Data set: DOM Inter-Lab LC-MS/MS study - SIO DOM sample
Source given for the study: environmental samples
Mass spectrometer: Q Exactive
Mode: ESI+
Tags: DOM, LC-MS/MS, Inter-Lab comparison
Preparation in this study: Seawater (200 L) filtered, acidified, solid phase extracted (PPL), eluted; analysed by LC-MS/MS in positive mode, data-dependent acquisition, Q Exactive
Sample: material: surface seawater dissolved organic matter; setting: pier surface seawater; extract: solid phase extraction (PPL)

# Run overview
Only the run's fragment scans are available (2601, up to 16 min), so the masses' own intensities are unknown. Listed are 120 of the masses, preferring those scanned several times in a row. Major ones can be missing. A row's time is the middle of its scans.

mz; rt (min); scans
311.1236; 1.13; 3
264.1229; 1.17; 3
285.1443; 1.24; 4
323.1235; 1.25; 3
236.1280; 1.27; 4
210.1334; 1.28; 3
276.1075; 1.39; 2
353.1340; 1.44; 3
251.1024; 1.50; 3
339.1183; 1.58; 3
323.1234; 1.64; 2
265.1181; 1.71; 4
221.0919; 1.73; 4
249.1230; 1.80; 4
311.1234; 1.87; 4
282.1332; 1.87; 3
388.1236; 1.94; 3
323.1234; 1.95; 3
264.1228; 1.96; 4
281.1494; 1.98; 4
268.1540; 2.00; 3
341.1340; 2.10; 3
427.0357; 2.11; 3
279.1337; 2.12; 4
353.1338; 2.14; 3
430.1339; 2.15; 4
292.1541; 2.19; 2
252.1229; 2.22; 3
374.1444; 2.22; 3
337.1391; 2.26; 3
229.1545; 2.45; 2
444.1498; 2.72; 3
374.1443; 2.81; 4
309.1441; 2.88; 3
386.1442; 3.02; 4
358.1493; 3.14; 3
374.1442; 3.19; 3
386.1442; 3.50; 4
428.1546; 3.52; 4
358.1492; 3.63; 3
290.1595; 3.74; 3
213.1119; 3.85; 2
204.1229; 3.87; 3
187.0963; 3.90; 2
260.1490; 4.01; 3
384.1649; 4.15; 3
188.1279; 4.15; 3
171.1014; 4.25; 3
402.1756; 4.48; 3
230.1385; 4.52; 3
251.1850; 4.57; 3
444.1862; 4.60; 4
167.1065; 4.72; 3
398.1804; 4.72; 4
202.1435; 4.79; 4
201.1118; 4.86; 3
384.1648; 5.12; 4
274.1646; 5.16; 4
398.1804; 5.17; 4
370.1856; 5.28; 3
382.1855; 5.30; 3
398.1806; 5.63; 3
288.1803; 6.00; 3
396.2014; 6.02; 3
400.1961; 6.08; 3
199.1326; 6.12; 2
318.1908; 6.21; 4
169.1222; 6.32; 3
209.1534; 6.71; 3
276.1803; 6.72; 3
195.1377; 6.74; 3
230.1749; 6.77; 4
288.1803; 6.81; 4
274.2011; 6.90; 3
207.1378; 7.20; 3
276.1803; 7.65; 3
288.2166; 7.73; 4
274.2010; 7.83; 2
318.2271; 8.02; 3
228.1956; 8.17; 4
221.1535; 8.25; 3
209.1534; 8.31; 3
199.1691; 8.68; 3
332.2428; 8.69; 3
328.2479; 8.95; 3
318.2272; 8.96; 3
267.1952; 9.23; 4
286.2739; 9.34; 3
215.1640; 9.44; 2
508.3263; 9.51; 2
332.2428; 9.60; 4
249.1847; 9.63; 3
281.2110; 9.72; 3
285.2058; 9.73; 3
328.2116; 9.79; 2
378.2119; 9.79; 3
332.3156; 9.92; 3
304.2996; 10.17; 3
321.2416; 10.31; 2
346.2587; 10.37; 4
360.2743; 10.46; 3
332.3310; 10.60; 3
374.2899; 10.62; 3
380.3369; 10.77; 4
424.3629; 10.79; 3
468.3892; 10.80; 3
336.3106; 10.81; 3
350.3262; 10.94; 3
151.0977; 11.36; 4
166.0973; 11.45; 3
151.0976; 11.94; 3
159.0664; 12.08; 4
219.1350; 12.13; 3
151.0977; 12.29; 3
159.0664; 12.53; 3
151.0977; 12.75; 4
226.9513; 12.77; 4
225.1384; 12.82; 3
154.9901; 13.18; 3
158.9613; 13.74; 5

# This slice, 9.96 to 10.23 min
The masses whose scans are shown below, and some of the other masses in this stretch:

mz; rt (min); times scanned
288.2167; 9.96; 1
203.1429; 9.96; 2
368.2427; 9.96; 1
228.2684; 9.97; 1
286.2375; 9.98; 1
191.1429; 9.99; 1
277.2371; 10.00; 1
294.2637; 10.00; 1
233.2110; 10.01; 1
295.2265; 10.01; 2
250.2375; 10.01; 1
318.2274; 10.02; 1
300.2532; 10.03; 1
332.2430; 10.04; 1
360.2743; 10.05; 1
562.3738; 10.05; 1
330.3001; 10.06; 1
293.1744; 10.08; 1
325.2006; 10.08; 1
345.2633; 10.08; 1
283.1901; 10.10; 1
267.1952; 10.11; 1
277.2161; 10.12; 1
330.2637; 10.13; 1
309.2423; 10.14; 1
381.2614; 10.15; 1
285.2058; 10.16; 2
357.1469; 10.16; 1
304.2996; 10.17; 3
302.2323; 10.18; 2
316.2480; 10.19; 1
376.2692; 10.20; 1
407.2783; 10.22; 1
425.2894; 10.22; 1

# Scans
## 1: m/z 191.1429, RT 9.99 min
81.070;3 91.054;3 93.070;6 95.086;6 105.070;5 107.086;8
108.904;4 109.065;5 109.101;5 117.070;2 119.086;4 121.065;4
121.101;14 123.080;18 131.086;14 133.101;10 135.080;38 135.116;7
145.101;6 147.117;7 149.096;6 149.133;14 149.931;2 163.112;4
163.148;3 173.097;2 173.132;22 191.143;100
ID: The ion is C13H19O+.
Structure candidates, most likely first:
  4-(2,6,6-trimethylcyclohex-2-en-1-ylidene)but-3-en-2-one, CC(=O)C=C=C1C(C)=CCCC1(C)C as [M+H]+ 13%
  hydroxy-beta-ionone, CC(=O)C=CC1=C(C)CC(O)CC1(C)C as [M+H-H2O]+ 6%
  something else 81%
Peak formulas, by exact mass:
  m/z 81.070 C6H9+
  m/z 91.054 C7H7+
  m/z 93.070 C7H9+ loss of C6H10O
  m/z 95.086 C7H11+ loss of C6H8O
  m/z 105.070 C8H9+ loss of C5H10O
  m/z 107.086 C8H11+ loss of C5H8O
  m/z 109.065 C7H9O+ loss of C6H10
  m/z 109.101 C8H13+ loss of C5H6O
  m/z 117.070 C9H9+ loss of C4H10O
  m/z 119.086 C9H11+ loss of C4H8O
  m/z 121.065 C8H9O+ loss of C5H10
  m/z 131.086 C10H11+ loss of C3H8O
  m/z 133.101 C10H13+ loss of C3H6O
  m/z 135.080 C9H11O+ loss of C4H8
  m/z 135.116 C10H15+ loss of C3H4O
  m/z 145.101 C11H13+ loss of C2H6O
  m/z 147.117 C11H15+ loss of C2H4O
  m/z 149.096 C10H13O+ loss of C3H6
  m/z 149.133 C11H17+ loss of C2H2O
  m/z 163.112 C11H15O+ loss of C2H4
  m/z 163.148 C12H19+ loss of CO
  m/z 173.132 C13H17+ loss of H2O
  m/z 191.143 precursor

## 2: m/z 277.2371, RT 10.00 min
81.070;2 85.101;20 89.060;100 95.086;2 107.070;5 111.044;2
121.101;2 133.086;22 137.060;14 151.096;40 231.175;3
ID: [M+H]+ of C15H32O4, probably 2-[2-(2-nonoxyethoxy)ethoxy]ethanol, CCCCCCCCCOCCOCCOCCO. Class: Organooxygen compounds.
Structure candidates for C15H32O4 [M+H]+, most likely first:
  2-[2-(2-nonoxyethoxy)ethoxy]ethanol, CCCCCCCCCOCCOCCOCCO 72%
  2-[2-[2-(2-methyloctoxy)ethoxy]ethoxy]ethanol, CCCCCCC(C)COCCOCCOCCO 3%
  something else 25%
Peak formulas, by exact mass:
  m/z 85.101 C6H13+ (piece *CCCCCC)
  m/z 107.070 C4H11O3+ (piece *OCCOCCO)
  m/z 151.096 C6H15O4+ (piece *OCCOCCOCCO)

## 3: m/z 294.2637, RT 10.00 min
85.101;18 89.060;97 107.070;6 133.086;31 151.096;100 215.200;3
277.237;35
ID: Elutes with scan 2, and together they fit one molecule, C15H32O4, as [M+H]+ there and [M+NH4]+ here. So this ion is probably C15H36NO4+.
Structure candidates for C15H32O4 [M+NH4]+, most likely first:
  2-[2-(2-nonoxyethoxy)ethoxy]ethanol, CCCCCCCCCOCCOCCOCCO 45%
  2-[2-[2-(7-methyloctoxy)ethoxy]ethoxy]ethanol, CC(C)CCCCCCOCCOCCOCCO 4%
  something else 51%
Peak formulas, by exact mass:
  m/z 85.101 C6H13+
  m/z 107.070 C4H11O3+
  m/z 151.096 C6H15O4+
  m/z 277.237 C15H33O4+ loss of NH3

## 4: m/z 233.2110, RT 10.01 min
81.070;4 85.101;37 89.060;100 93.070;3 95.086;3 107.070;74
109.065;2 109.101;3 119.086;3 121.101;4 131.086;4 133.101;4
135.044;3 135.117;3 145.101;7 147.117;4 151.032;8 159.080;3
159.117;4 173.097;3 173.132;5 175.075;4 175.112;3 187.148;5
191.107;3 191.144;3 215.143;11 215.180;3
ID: Likely formula C13H28O3 ([M+H]+, ion C13H29O3+).
Structure candidates for C13H28O3 [M+H]+, most likely first:
  2-(2-nonoxyethoxy)ethanol, CCCCCCCCCOCCOCCO 27%
  2-[2-(7-methyloctoxy)ethoxy]ethanol, CC(C)CCCCCCOCCOCCO 10%
  something else 63%
Peak formulas, by exact mass:
  m/z 85.101 C6H13+
  m/z 107.070 C4H11O3+

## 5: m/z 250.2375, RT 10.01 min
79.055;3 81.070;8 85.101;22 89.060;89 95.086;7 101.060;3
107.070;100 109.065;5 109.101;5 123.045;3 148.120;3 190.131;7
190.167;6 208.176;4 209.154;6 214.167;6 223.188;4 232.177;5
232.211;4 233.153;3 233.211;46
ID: Comes out with scan 4, and together they fit one molecule, C13H28O3, as [M+H]+ there and [M+NH4]+ here. So this ion is probably C13H32NO3+.
Structure candidates for C13H28O3 [M+NH4]+, most likely first:
  2-(2-nonoxyethoxy)ethanol, CCCCCCCCCOCCOCCO 31%
  something else 69%
Peak formulas, by exact mass:
  m/z 81.070 C6H9+
  m/z 85.101 C6H13+
  m/z 95.086 C7H11+
  m/z 107.070 C4H11O3+
  m/z 109.101 C8H13+
  m/z 233.211 C13H29O3+ loss of NH3

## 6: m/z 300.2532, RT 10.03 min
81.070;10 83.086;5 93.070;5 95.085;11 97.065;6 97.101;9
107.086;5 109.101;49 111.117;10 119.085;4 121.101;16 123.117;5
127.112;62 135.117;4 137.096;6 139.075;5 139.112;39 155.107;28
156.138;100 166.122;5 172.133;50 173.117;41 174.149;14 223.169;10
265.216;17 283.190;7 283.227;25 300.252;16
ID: The ion is C17H34NO3+.
Peak formulas, by exact mass:
  m/z 81.070 C6H9+
  m/z 83.086 C6H11+
  m/z 93.070 C7H9+
  m/z 95.085 C7H11+
  m/z 97.065 C6H9O+
  m/z 97.101 C7H13+
  m/z 107.086 C8H11+
  m/z 109.101 C8H13+
  m/z 111.117 C8H15+
  m/z 119.085 C9H11+
  m/z 123.117 C9H15+
  m/z 127.112 C8H15O+
  m/z 135.117 C10H15+
  m/z 137.096 C9H13O+
  m/z 139.075 C8H11O2+
  m/z 139.112 C9H15O+
  m/z 155.107 C9H15O2+
  m/z 156.138 C9H18NO+
  m/z 172.133 C9H18NO2+
  m/z 173.117 C9H17O3+
  m/z 174.149 C9H20NO2+
  m/z 223.169 C14H23O2+
  m/z 265.216 C17H29O2+ loss of H2O + NH3
  m/z 283.227 C17H31O3+ loss of NH3
  m/z 300.252 precursor

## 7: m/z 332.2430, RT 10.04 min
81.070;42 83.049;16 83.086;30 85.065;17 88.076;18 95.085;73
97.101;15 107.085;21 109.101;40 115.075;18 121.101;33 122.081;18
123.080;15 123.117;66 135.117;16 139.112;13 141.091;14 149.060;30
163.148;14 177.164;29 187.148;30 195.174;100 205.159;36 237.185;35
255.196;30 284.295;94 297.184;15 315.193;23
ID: Tentative composition C17H34NO5+.
Peak formulas, by exact mass:
  m/z 81.070 C6H9+
  m/z 83.049 C5H7O+
  m/z 83.086 C6H11+
  m/z 85.065 C5H9O+
  m/z 88.076 C4H10NO+
  m/z 95.085 C7H11+
  m/z 97.101 C7H13+
  m/z 107.085 C8H11+
  m/z 109.101 C8H13+
  m/z 115.075 C6H11O2+
  m/z 122.081 C4H12NO3+
  m/z 123.117 C9H15+
  m/z 135.117 C10H15+
  m/z 139.112 C9H15O+
  m/z 141.091 C8H13O2+
  m/z 149.060 C9H9O2+
  m/z 163.148 C12H19+
  m/z 177.164 C13H21+
  m/z 187.148 C14H19+
  m/z 195.174 C13H23O+
  m/z 205.159 C14H21O+
  m/z 237.185 C15H25O2+
  m/z 255.196 C15H27O3+ loss of C2H7NO2

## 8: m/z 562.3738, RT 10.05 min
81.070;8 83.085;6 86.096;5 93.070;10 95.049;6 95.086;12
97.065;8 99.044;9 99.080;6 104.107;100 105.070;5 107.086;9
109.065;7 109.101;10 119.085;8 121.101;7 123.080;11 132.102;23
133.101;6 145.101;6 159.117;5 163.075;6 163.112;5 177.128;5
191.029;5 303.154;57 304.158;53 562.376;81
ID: Tentative composition C32H52NO7+. This spectrum alone may not be enough to confirm it.
Structure candidates for C32H51NO7 [M+H]+, most likely first:
  LDGCC 22:6, CCC=CCC=CCC=CCC=CCC=CCC=CCCC(=O)OCC(O)COC(OCC[N+](C)(C)C)C(=O)[O-] 42%
  something else 58%
Peak formulas, by exact mass:
  m/z 81.070 C6H9+
  m/z 83.085 C6H11+
  m/z 86.096 C5H12N+
  m/z 93.070 C7H9+
  m/z 95.049 C6H7O+
  m/z 95.086 C7H11+
  m/z 97.065 C6H9O+
  m/z 99.044 C5H7O2+
  m/z 99.080 C6H11O+
  m/z 104.107 C5H14NO+
  m/z 105.070 C8H9+
  m/z 107.086 C8H11+
  m/z 109.065 C7H9O+
  m/z 109.101 C8H13+
  m/z 119.085 C9H11+
  m/z 132.102 C6H14NO2+
  m/z 133.101 C10H13+
  m/z 145.101 C11H13+
  m/z 159.117 C12H15+
  m/z 163.075 C10H11O2+
  m/z 163.112 C11H15O+
  m/z 177.128 C12H17O+
  m/z 562.376 precursor

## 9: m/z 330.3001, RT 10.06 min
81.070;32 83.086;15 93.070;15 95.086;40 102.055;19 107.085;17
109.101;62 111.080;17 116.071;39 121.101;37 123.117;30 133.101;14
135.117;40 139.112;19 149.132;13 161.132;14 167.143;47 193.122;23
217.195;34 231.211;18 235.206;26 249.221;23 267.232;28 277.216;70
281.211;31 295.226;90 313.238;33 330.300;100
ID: Tentative composition C19H40NO3+. This spectrum alone may not be enough to confirm it.
Peak formulas, by exact mass:
  m/z 81.070 C6H9+
  m/z 83.086 C6H11+
  m/z 93.070 C7H9+
  m/z 95.086 C7H11+
  m/z 107.085 C8H11+
  m/z 109.101 C8H13+
  m/z 111.080 C7H11O+
  m/z 123.117 C9H15+
  m/z 133.101 C10H13+
  m/z 135.117 C10H15+
  m/z 139.112 C9H15O+
  m/z 149.132 C11H17+
  m/z 161.132 C12H17+
  m/z 167.143 C11H19O+
  m/z 217.195 C16H25+
  m/z 231.211 C17H27+
  m/z 235.206 C16H27O+
  m/z 249.221 C17H29O+
  m/z 267.232 C17H31O2+
  m/z 330.300 precursor

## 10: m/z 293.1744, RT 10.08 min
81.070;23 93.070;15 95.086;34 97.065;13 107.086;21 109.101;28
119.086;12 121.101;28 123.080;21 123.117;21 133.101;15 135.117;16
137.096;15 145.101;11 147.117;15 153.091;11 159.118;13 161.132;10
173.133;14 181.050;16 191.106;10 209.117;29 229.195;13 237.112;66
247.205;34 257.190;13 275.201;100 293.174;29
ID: The ion is C17H25O4+.
Peak formulas, by exact mass:
  m/z 81.070 C6H9+
  m/z 93.070 C7H9+
  m/z 95.086 C7H11+
  m/z 97.065 C6H9O+
  m/z 107.086 C8H11+
  m/z 109.101 C8H13+
  m/z 119.086 C9H11+
  m/z 123.117 C9H15+
  m/z 133.101 C10H13+
  m/z 135.117 C10H15+
  m/z 137.096 C9H13O+
  m/z 145.101 C11H13+
  m/z 147.117 C11H15+
  m/z 153.091 C9H13O2+
  m/z 161.132 C12H17+
  m/z 173.133 C13H17+
  m/z 181.050 C9H9O4+
  m/z 191.106 C12H15O2+
  m/z 209.117 C12H17O3+ loss of C5H8O
  m/z 237.112 C13H17O4+ loss of C4H8
  m/z 293.174 precursor

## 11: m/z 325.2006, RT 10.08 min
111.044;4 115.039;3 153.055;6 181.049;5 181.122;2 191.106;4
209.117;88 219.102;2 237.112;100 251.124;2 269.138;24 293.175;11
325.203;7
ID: Likely formula C18H28O5 ([M+H]+, ion C18H29O5+).
Peak formulas, by exact mass:
  m/z 153.055 C8H9O3+
  m/z 181.049 C9H9O4+
  m/z 191.106 C12H15O2+
  m/z 209.117 C12H17O3+
  m/z 237.112 C13H17O4+ loss of C5H12O
  m/z 269.138 C14H21O5+ loss of C4H8
  m/z 293.175 C17H25O4+ loss of CH4O
  m/z 325.203 precursor

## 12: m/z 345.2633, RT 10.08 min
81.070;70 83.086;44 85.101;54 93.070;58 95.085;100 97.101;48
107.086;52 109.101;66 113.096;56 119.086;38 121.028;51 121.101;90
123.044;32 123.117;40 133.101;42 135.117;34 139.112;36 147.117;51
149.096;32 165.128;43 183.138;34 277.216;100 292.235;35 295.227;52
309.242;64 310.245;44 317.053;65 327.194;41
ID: A weak lead: FA 18:1;O3 methyl ester, C19H36O5, [M+H]+.
Peak formulas, by exact mass:
  m/z 81.070 C6H9+
  m/z 83.086 C6H11+
  m/z 85.101 C6H13+
  m/z 93.070 C7H9+
  m/z 95.085 C7H11+
  m/z 97.101 C7H13+
  m/z 107.086 C8H11+
  m/z 109.101 C8H13+
  m/z 113.096 C7H13O+
  m/z 119.086 C9H11+
  m/z 121.028 C7H5O2+
  m/z 123.044 C7H7O2+
  m/z 123.117 C9H15+
  m/z 133.101 C10H13+
  m/z 135.117 C10H15+
  m/z 139.112 C9H15O+
  m/z 147.117 C11H15+
  m/z 149.096 C10H13O+
  m/z 165.128 C11H17O+
  m/z 183.138 C11H19O2+
  m/z 277.216 C18H29O2+
  m/z 295.227 C18H31O3+
  m/z 309.242 C19H33O3+ loss of 2 H2O

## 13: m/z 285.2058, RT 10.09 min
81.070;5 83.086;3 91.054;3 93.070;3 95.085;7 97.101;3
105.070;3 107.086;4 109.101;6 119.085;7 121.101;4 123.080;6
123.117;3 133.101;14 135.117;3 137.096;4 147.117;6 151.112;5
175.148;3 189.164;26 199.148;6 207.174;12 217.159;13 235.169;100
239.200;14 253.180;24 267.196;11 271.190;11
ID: Likely formula C16H28O4 ([M+H]+, ion C16H29O4+).
Peak formulas, by exact mass:
  m/z 81.070 C6H9+
  m/z 95.085 C7H11+
  m/z 107.086 C8H11+
  m/z 109.101 C8H13+
  m/z 119.085 C9H11+
  m/z 133.101 C10H13+
  m/z 137.096 C9H13O+
  m/z 147.117 C11H15+
  m/z 151.112 C10H15O+
  m/z 189.164 C14H21+
  m/z 199.148 C15H19+
  m/z 207.174 C14H23O+ loss of C2H6O3
  m/z 217.159 C15H21O+
  m/z 235.169 C15H23O2+
  m/z 239.200 C15H27O2+ loss of CH2O2
  m/z 253.180 C15H25O3+ loss of CH4O
  m/z 267.196 C16H27O3+ loss of H2O
  m/z 271.190 C15H27O4+ loss of CH2

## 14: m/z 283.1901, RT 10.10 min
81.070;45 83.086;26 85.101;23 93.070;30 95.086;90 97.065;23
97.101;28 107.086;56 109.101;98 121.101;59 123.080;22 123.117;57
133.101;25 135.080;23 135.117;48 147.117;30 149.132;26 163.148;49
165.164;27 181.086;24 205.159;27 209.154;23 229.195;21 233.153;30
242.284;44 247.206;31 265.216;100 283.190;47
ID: Likely formula C16H26O4 ([M+H]+, ion C16H27O4+).
Peak formulas, by exact mass:
  m/z 81.070 C6H9+
  m/z 83.086 C6H11+
  m/z 85.101 C6H13+
  m/z 93.070 C7H9+
  m/z 95.086 C7H11+
  m/z 97.065 C6H9O+
  m/z 97.101 C7H13+
  m/z 107.086 C8H11+
  m/z 109.101 C8H13+
  m/z 123.117 C9H15+
  m/z 133.101 C10H13+
  m/z 135.080 C9H11O+
  m/z 135.117 C10H15+
  m/z 147.117 C11H15+
  m/z 149.132 C11H17+
  m/z 163.148 C12H19+
  m/z 165.164 C12H21+
  m/z 181.086 C10H13O3+
  m/z 205.159 C14H21O+ loss of C2H6O3
  m/z 209.154 C13H21O2+ loss of C3H6O2
  m/z 233.153 C15H21O2+
  m/z 283.190 precursor

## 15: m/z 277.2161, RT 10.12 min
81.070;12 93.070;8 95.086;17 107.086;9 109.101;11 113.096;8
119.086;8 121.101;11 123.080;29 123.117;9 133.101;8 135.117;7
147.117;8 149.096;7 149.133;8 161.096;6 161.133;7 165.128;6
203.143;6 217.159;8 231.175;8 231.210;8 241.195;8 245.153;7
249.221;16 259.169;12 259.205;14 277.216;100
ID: The ion is C18H29O2+.
Peak formulas, by exact mass:
  m/z 81.070 C6H9+
  m/z 93.070 C7H9+
  m/z 95.086 C7H11+
  m/z 107.086 C8H11+
  m/z 109.101 C8H13+
  m/z 113.096 C7H13O+
  m/z 119.086 C9H11+
  m/z 123.117 C9H15+
  m/z 133.101 C10H13+
  m/z 135.117 C10H15+
  m/z 147.117 C11H15+
  m/z 149.096 C10H13O+
  m/z 149.133 C11H17+
  m/z 161.096 C11H13O+
  m/z 161.133 C12H17+
  m/z 165.128 C11H17O+
  m/z 203.143 C14H19O+ loss of C4H10O
  m/z 217.159 C15H21O+ loss of C3H8O
  m/z 231.175 C16H23O+ loss of C2H6O
  m/z 231.210 C17H27+ loss of CH2O2
  m/z 241.195 C18H25+ loss of 2 H2O
  m/z 249.221 C17H29O+ loss of CO
  m/z 259.205 C18H27O+ loss of H2O
  m/z 277.216 precursor

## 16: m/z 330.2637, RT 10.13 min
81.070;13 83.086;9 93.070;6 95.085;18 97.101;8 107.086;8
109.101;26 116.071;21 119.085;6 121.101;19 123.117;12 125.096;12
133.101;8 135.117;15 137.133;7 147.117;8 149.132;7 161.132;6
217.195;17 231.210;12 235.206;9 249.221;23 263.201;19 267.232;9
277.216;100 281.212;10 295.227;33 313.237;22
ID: The ion is C18H36NO4+.
Peak formulas, by exact mass:
  m/z 81.070 C6H9+
  m/z 83.086 C6H11+
  m/z 93.070 C7H9+
  m/z 95.085 C7H11+
  m/z 97.101 C7H13+
  m/z 107.086 C8H11+
  m/z 109.101 C8H13+
  m/z 119.085 C9H11+
  m/z 123.117 C9H15+
  m/z 125.096 C8H13O+
  m/z 133.101 C10H13+
  m/z 135.117 C10H15+
  m/z 137.133 C10H17+
  m/z 147.117 C11H15+
  m/z 149.132 C11H17+
  m/z 161.132 C12H17+
  m/z 217.195 C16H25+
  m/z 231.210 C17H27+
  m/z 235.206 C16H27O+
  m/z 249.221 C17H29O+
  m/z 263.201 C17H27O2+
  m/z 267.232 C17H31O2+ loss of CH5NO2
  m/z 277.216 C18H29O2+ loss of 2 H2O + NH3
  m/z 281.212 C17H29O3+
  m/z 295.227 C18H31O3+ loss of H2O + NH3
  m/z 313.237 C18H33O4+ loss of NH3

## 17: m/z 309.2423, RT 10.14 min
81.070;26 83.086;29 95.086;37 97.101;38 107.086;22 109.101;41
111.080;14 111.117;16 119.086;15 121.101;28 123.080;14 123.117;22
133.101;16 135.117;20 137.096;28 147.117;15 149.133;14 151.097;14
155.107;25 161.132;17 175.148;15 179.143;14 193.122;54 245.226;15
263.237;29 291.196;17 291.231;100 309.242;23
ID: Elutes with scan 12, and together they fit one molecule, C19H36O5, as [M+H]+ there and [M+H-2H2O]+ here. The ion is then C19H33O3+.
Peak formulas, by exact mass:
  m/z 81.070 C6H9+
  m/z 83.086 C6H11+
  m/z 95.086 C7H11+
  m/z 97.101 C7H13+
  m/z 107.086 C8H11+
  m/z 109.101 C8H13+
  m/z 111.080 C7H11O+
  m/z 111.117 C8H15+
  m/z 119.086 C9H11+
  m/z 123.117 C9H15+
  m/z 133.101 C10H13+
  m/z 135.117 C10H15+
  m/z 137.096 C9H13O+
  m/z 147.117 C11H15+
  m/z 149.133 C11H17+
  m/z 155.107 C9H15O2+
  m/z 161.132 C12H17+
  m/z 175.148 C13H19+
  m/z 179.143 C12H19O+
  m/z 193.122 C12H17O2+
  m/z 245.226 C18H29+ loss of CH2O2 + H2O
  m/z 263.237 C18H31O+ loss of CH2O2
  m/z 291.231 C19H31O2+ loss of H2O
  m/z 309.242 precursor

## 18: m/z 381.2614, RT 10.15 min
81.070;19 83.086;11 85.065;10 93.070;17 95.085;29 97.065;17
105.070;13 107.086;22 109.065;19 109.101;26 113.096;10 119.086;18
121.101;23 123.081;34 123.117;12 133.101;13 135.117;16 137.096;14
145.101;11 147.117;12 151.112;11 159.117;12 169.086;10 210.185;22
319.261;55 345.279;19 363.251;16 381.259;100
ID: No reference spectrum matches. No formula scored well. Losses from the precursor: H2O to 363.251. By mass alone: 159.117 C12H15+, 151.112 C10H15O+, 147.117 C11H15+, 145.101 C11H13+, 137.096 C9H13O+, 135.117 C10H15+, 133.101 C10H13+, 123.117 C9H15+, 119.086 C9H11+, 113.096 C7H13O+, 109.101 C8H13+, 109.065 C7H9O+, 107.086 C8H11+, 105.070 C8H9+, 97.065 C6H9O+, 95.085 C7H11+, 93.070 C7H9+, 85.065 C5H9O+, 83.086 C6H11+, 81.070 C6H9+.

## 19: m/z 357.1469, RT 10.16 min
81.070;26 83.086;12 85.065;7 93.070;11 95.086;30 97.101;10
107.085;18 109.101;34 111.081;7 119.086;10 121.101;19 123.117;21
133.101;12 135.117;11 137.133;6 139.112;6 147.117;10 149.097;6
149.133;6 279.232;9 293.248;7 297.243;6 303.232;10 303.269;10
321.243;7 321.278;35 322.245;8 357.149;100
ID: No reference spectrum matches. No formula scored well. By mass alone: 149.133 C11H17+, 147.117 C11H15+, 139.112 C9H15O+, 135.117 C10H15+, 133.101 C10H13+, 123.117 C9H15+, 119.086 C9H11+, 111.081 C7H11O+, 109.101 C8H13+, 107.085 C8H11+, 97.101 C7H13+, 95.086 C7H11+, 93.070 C7H9+, 85.065 C5H9O+, 83.086 C6H11+, 81.070 C6H9+.

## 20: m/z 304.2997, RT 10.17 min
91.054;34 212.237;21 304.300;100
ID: The ion is C21H38N+. Class: Benzene and substituted derivatives.
Peak formulas, by exact mass:
  m/z 91.054 C7H7+
  m/z 212.237 C14H30N+ loss of C7H8
  m/z 304.300 precursor

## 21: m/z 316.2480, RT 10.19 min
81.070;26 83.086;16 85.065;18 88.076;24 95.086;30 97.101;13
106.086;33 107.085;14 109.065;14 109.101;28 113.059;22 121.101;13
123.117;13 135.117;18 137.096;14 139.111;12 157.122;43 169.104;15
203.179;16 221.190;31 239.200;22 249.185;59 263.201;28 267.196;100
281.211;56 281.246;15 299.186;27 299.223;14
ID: The ion is C17H34NO4+.
Peak formulas, by exact mass:
  m/z 81.070 C6H9+
  m/z 83.086 C6H11+
  m/z 85.065 C5H9O+
  m/z 95.086 C7H11+
  m/z 97.101 C7H13+
  m/z 107.085 C8H11+
  m/z 109.065 C7H9O+
  m/z 109.101 C8H13+
  m/z 113.059 C6H9O2+
  m/z 123.117 C9H15+
  m/z 135.117 C10H15+
  m/z 137.096 C9H13O+
  m/z 139.111 C9H15O+
  m/z 157.122 C9H17O2+
  m/z 203.179 C15H23+
  m/z 221.190 C15H25O+
  m/z 239.200 C15H27O2+ loss of C2H7NO2
  m/z 249.185 C16H25O2+
  m/z 263.201 C17H27O2+ loss of 2 H2O + NH3
  m/z 267.196 C16H27O3+
  m/z 281.211 C17H29O3+ loss of H2O + NH3
  m/z 299.223 C17H31O4+ loss of NH3

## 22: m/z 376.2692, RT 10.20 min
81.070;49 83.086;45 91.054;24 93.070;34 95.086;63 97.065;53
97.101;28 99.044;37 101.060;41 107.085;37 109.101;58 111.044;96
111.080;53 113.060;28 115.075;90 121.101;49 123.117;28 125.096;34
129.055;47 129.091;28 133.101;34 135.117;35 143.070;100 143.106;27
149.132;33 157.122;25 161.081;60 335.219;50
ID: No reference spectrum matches. Ranked ion formulas (unconfirmed): C19H38NO6+, score 0.84. Under C19H38NO6+: fragment formulas: 161.081 C7H13O4+, 157.122 C9H17O2+, 149.132 C11H17+, 143.106 C8H15O2+, 143.070 C7H11O3+, 135.117 C10H15+, 133.101 C10H13+, 129.091 C7H13O2+, 129.055 C6H9O3+, 125.096 C8H13O+, 123.117 C9H15+, 115.075 C6H11O2+, 113.060 C6H9O2+, 111.080 C7H11O+, 111.044 C6H7O2+, 109.101 C8H13+, 107.085 C8H11+, 101.060 C5H9O2+, 99.044 C5H7O2+, 97.101 C7H13+, 97.065 C6H9O+, 95.086 C7H11+, 93.070 C7H9+, 91.054 C7H7+, 83.086 C6H11+, 81.070 C6H9+.

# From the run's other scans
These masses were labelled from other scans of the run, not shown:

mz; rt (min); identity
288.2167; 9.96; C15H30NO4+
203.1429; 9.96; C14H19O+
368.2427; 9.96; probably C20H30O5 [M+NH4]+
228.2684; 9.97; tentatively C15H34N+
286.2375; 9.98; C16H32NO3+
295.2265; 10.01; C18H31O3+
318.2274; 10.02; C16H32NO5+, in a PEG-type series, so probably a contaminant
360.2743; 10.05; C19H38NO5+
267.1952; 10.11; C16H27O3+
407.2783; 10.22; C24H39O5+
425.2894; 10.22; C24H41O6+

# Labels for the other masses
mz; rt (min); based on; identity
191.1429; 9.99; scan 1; C13H19O+
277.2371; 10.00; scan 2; likely 2-[2-(2-nonoxyethoxy)ethoxy]ethanol, C15H32O4 [M+H]+, usually a lab contaminant
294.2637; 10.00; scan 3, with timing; probably [M+NH4]+ of the molecule that gives 277.2371 (likely 2-[2-(2-nonoxyethoxy)ethoxy]ethanol), usually a lab contaminant
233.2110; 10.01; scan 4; probably C13H28O3 [M+H]+
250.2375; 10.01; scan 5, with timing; probably [M+NH4]+ of the molecule that gives 233.2110 (C13H28O3)
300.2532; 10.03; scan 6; C17H34NO3+
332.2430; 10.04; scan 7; tentatively C17H34NO5+
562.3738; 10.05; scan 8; tentatively C32H52NO7+
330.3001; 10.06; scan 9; tentatively C19H40NO3+
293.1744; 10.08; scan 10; C17H25O4+
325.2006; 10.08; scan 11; probably C18H28O5 [M+H]+
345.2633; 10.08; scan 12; tentatively FA 18:1;O3 methyl ester, C19H36O5 [M+H]+
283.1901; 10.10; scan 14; probably C16H26O4 [M+H]+
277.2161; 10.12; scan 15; C18H29O2+
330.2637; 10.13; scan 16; C18H36NO4+
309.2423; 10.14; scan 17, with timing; probably [M+H-2H2O]+ of the molecule that gives 345.2633 (tentatively FA 18:1;O3 methyl ester)
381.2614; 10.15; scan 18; unlabelled
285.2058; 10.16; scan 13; probably C16H28O4 [M+H]+
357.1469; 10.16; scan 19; unlabelled
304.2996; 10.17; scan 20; C21H38N+
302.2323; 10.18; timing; probably [M+NH4]+ of the molecule that gives 285.2058 (C16H28O4)
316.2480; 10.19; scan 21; C17H34NO4+
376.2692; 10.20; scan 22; unlabelled

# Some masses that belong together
- At 10.00 min, 2 masses probably come from one molecule, likely 2-[2-(2-nonoxyethoxy)ethoxy]ethanol (C15H32O4), usually a lab contaminant: 277.2371 [M+H]+ and 294.2637 [M+NH4]+.
- At 10.01 min, 2 masses probably come from one molecule, C13H28O3: 233.2110 [M+H]+ and 250.2375 [M+NH4]+.
- At 10.08 min, 2 masses probably come from one molecule, tentatively FA 18:1;O3 methyl ester (C19H36O5): 345.2633 [M+H]+ and 309.2423 [M+H-2H2O]+.
- At 10.16 min, 2 masses probably come from one molecule, C16H28O4: 285.2058 [M+H]+ and 302.2323 [M+NH4]+.